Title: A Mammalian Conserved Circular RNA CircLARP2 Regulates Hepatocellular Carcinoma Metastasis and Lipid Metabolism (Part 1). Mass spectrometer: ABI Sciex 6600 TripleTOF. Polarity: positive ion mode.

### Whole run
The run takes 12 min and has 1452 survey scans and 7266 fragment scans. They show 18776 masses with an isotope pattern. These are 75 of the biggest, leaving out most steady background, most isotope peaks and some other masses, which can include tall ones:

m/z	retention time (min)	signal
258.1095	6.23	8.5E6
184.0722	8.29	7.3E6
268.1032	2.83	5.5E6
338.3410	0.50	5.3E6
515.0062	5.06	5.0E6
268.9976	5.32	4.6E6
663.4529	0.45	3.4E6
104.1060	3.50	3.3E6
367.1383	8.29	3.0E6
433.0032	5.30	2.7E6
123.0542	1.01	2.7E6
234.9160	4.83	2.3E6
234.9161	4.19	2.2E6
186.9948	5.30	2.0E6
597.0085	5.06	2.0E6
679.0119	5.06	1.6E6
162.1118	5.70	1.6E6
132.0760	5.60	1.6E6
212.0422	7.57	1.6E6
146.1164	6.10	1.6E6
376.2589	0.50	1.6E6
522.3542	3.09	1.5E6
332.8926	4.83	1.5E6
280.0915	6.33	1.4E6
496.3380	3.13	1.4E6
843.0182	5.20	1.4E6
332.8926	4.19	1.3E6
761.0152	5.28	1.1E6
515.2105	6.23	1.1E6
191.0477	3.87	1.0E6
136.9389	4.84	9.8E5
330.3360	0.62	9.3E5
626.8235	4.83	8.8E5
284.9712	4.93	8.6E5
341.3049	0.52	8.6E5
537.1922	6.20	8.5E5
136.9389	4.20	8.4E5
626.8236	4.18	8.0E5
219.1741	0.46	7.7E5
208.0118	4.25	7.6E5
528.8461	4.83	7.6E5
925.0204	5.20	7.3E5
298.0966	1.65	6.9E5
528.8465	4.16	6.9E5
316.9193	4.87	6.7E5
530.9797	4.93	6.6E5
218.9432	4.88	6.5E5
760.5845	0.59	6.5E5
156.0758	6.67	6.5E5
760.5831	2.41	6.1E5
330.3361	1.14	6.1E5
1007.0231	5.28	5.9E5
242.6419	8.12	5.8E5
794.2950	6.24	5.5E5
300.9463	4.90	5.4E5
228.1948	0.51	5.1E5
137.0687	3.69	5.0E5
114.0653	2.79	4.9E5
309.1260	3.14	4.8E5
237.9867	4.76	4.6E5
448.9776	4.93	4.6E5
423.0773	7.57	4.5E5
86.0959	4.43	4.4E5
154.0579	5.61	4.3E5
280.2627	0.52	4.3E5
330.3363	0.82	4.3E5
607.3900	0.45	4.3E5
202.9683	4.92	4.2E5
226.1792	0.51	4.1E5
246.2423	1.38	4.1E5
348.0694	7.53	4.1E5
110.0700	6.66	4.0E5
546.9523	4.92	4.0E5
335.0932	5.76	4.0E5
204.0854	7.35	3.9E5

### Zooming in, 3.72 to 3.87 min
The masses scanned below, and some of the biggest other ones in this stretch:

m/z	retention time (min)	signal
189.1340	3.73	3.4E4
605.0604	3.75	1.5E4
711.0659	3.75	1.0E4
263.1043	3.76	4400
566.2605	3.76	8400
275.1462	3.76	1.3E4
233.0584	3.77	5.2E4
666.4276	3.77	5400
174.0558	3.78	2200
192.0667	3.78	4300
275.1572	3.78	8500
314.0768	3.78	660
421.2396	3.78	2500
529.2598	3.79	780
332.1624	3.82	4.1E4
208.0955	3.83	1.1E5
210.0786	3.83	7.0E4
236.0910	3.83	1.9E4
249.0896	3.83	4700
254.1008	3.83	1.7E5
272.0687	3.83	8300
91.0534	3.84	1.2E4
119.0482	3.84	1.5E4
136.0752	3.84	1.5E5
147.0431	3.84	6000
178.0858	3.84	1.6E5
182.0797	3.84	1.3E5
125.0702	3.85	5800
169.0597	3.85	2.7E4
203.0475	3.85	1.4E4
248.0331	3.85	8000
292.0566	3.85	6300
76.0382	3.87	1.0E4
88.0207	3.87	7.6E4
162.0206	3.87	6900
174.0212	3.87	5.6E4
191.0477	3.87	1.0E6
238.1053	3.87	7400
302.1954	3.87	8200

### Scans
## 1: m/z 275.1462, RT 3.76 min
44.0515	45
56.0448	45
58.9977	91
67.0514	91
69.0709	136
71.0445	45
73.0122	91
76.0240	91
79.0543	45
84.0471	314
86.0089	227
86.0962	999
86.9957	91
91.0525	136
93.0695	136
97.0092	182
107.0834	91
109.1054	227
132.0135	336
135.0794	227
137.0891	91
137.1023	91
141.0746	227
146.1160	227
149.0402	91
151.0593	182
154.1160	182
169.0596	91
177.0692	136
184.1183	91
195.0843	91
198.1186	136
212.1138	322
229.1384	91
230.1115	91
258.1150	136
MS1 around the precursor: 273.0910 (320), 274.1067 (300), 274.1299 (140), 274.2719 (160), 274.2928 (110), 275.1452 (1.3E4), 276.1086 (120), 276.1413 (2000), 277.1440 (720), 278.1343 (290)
Fragments with one fitting formula: 86.0962 C5H12N+, 69.0709 C5H9+. Often a marker: 86.0962 (leucine or isoleucine immonium); isomers are possible.

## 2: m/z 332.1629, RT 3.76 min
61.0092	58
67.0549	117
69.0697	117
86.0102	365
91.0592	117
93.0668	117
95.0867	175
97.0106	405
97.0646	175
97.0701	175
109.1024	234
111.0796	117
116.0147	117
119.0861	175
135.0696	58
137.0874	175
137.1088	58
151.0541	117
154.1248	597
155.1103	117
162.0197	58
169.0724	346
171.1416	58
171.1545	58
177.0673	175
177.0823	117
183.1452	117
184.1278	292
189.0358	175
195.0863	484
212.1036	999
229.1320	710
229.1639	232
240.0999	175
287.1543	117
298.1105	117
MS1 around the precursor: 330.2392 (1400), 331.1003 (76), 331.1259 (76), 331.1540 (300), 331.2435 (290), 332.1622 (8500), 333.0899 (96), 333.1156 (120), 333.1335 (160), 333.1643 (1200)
Fragments with one fitting formula: 119.0861 C9H11+, 109.1024 C8H13+, 95.0867 C7H11+, 69.0697 C5H9+, 67.0549 C5H7+.

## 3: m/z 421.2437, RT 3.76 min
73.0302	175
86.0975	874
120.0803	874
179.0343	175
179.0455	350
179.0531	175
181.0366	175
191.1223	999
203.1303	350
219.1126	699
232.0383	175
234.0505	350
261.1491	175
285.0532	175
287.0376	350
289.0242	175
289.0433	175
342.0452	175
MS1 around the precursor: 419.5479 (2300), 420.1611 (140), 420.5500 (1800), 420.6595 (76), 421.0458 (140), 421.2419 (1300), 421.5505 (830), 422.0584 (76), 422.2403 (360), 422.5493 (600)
Assigned product ions: 120.0803 C8H10N+, 86.0975 C5H12N+. Tentative composition C21H33N4O5+. Confidence 0.73. The spectrum may be mixed.

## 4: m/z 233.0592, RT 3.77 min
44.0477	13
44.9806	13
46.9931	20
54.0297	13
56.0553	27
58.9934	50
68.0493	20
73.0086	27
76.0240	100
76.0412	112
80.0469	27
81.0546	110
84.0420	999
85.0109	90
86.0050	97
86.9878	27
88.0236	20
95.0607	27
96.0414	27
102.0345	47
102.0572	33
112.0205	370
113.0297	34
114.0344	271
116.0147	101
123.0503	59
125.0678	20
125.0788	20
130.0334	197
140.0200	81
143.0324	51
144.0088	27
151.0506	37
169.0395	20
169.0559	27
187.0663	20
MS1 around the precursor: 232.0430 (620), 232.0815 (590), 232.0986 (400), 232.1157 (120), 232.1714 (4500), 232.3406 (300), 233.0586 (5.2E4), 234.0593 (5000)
Composition C8H13N2O4S+; not identified further.

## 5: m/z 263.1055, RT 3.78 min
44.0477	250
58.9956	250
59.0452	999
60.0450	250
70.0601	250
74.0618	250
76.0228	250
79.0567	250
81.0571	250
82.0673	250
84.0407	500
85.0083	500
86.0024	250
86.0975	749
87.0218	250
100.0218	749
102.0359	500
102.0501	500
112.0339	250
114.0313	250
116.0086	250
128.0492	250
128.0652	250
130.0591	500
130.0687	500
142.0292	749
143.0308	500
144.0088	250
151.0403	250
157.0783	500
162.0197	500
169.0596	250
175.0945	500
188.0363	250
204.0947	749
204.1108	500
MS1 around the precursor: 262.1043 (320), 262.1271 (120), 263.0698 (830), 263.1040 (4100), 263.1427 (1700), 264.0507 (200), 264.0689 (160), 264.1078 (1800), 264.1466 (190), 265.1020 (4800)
Fragments with one fitting formula: 86.0975 C5H12N+, 60.0450 C2H6NO+. Often a marker: 86.0975 (leucine or isoleucine immonium); isomers are possible.

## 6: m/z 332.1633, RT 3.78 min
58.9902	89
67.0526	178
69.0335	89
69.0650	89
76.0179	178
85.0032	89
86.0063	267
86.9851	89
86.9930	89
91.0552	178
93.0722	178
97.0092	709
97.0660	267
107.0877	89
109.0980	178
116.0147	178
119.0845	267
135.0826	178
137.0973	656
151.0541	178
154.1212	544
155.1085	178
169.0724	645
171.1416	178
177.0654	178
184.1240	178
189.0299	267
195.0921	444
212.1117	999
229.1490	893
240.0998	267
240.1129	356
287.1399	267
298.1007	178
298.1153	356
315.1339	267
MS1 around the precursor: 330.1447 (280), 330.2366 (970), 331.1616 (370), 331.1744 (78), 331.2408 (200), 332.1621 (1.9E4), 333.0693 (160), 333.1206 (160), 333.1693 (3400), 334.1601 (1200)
Fragments with one fitting formula: 137.0973 C9H13O+, 97.0660 C6H9O+. Tentative formulas, best first: C14H26N3O4S+ 0.67. The first would be C14H25N3O4S as [M+H]+.

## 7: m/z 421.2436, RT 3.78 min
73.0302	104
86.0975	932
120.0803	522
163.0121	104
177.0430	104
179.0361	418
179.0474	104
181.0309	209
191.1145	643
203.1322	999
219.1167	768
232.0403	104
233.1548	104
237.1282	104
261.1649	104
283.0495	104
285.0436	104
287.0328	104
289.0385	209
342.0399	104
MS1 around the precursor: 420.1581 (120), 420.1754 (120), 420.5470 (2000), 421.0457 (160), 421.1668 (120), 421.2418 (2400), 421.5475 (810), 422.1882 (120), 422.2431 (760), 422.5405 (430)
Tentative composition C21H33N4O5+. This scan alone may not settle the call. Confidence 0.86. The spectrum may be mixed.

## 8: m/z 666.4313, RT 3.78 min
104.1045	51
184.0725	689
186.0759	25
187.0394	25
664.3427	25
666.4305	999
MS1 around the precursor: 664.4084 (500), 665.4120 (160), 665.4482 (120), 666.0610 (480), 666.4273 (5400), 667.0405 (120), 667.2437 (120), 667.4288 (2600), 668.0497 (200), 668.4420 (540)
Tentative composition C33H65NO10P+. Confidence 0.72.

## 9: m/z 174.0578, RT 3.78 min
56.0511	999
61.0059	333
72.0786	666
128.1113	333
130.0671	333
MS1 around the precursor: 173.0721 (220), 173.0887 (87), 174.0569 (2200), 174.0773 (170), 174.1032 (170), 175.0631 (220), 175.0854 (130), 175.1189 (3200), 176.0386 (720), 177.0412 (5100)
Precursor loses CO2 to 130.0671. Composition C7H12NO2S+; not identified further. This ion alone may not settle the call. Much of the strong signal is not assigned to this ion.

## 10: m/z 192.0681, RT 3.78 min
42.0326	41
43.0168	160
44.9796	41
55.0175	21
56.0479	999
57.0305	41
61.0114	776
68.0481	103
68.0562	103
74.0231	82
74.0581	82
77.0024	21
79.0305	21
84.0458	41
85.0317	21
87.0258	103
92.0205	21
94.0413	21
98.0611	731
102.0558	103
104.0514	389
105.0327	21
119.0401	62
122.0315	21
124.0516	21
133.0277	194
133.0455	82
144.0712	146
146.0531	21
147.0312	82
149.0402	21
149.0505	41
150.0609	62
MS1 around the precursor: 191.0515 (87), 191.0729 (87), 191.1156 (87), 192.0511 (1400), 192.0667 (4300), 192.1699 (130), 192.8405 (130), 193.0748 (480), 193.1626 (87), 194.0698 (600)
Peaks explained: 104.0514 C4H10NS+, 98.0611 C5H8NO+, 87.0258 C4H7S+, 68.0481 C4H6N+, 61.0114 C2H5S+, 56.0479 C3H6N+. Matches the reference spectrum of N-acetyl-dl-methionine. Formula C7H13NO3S, ion [M+H]+, structure CSCCC(NC(C)=O)C(=O)O. No standard was run, so an isomer is possible. Compound class: Organic acids and derivatives / Carboxylic acids and derivatives.

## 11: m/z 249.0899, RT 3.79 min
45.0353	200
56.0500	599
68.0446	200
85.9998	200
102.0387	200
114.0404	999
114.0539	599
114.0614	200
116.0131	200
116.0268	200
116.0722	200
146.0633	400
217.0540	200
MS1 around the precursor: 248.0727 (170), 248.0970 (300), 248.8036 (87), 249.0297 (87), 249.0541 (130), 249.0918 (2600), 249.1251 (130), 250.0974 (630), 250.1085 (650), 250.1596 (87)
Tentative composition C9H17N2O4S+. This scan alone may not settle the call. Confidence 0.72.

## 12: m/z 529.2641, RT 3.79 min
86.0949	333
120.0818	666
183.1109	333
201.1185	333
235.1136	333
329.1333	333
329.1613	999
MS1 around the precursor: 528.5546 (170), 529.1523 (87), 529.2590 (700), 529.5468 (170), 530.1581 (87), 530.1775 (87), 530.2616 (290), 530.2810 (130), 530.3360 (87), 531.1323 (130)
Assigned product ions: 329.1613 C22H21N2O+, 201.1185 C10H15F2N2+, 183.1109 C9H15N2O2+, 86.0949 C5H12N+. Ion C33H35F2N2O2+; neutral C33H34F2N2O2, RDBE 17; structure open.

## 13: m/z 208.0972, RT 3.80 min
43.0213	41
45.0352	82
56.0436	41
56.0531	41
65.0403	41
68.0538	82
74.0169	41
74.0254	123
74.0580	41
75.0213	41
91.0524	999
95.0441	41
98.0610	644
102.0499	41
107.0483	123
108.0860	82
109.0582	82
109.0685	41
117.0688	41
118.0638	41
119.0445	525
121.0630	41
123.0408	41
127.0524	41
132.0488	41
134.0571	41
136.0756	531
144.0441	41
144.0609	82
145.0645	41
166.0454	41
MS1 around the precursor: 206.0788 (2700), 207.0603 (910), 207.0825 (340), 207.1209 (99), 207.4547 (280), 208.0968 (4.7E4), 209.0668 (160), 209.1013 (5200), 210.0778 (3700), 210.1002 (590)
Assigned product ions: 136.0756 C8H10NO+, 117.0688 C9H9+, 107.0483 C7H7O+, 98.0610 C5H8NO+. Composition C11H14NO3+; not identified further. Much of the strong signal is not assigned to this ion.

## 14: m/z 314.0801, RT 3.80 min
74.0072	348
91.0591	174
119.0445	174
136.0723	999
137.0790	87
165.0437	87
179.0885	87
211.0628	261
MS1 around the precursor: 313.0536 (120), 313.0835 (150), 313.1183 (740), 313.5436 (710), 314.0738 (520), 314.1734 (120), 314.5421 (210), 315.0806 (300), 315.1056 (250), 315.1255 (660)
Tentative formulas, best first: C12H16N3O5S+ 0.55. The first would be C12H15N3O5S as [M+H]+. Under C12H16N3O5S+: fragments: 179.0885 C11H15S+, 136.0723 C3H10N3O3+, 119.0445 C3H7N2O3+, 74.0072 C2H4NS+.

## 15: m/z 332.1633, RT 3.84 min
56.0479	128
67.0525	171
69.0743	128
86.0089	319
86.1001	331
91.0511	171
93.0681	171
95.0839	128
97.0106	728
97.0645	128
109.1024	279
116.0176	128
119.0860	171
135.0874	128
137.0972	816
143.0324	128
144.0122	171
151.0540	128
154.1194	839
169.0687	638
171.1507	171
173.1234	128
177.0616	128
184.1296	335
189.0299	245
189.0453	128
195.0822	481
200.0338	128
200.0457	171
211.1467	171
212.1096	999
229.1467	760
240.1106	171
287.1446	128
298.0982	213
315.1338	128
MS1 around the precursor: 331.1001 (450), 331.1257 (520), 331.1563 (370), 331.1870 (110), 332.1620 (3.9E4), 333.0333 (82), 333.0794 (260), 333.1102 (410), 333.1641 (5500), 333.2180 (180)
Fragments with one fitting formula: 137.0972 C9H13O+, 119.0860 C9H11+, 109.1024 C8H13+, 56.0479 C3H6N+.

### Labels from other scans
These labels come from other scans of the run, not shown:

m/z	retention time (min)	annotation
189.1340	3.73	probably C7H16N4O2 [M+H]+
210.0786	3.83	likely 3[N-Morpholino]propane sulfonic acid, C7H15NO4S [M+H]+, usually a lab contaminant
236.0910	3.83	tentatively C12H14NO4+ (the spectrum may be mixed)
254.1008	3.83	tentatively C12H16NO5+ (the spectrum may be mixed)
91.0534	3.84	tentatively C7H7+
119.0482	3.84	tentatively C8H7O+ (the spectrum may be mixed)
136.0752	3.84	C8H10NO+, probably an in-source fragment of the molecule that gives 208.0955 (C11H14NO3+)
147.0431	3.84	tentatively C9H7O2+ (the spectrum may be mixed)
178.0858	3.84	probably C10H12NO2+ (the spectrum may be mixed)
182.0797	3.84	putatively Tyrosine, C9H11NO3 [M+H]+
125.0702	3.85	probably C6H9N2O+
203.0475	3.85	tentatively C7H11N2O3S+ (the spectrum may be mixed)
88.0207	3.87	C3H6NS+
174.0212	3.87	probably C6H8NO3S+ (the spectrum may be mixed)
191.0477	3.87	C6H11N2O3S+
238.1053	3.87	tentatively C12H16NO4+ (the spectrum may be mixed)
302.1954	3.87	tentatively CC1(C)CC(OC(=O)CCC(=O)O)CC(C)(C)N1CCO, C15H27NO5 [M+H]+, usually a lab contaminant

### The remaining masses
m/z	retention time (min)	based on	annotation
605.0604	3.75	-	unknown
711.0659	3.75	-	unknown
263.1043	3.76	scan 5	unknown
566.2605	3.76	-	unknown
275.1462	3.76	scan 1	unknown
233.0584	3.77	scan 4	probably C8H13N2O4S+
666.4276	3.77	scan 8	tentatively C33H65NO10P+
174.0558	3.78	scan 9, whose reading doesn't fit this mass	unknown
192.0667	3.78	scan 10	putatively N-acetyl-dl-methionine, C7H13NO3S [M+H]+
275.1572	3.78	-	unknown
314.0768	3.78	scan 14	unknown
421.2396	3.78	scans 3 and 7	tentatively C21H33N4O5+ (the spectrum may be mixed)
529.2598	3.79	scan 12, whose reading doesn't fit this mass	unknown
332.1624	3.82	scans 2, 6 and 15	unknown
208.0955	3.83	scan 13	probably C11H14NO3+ (the spectrum may be mixed)
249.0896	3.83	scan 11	tentatively C9H17N2O4S+
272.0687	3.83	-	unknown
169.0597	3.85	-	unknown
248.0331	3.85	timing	probably [M+K]+ of the molecule that gives 210.0786 (likely 3[N-Morpholino]propane sulfonic acid), usually a lab contaminant
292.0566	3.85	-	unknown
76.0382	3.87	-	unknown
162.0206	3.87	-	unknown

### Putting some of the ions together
- At 3.83 min, 2 masses probably come from one molecule, likely 3[N-Morpholino]propane sulfonic acid (C7H15NO4S), usually a lab contaminant: 210.0786 [M+H]+ and 248.0331 [M+K]+.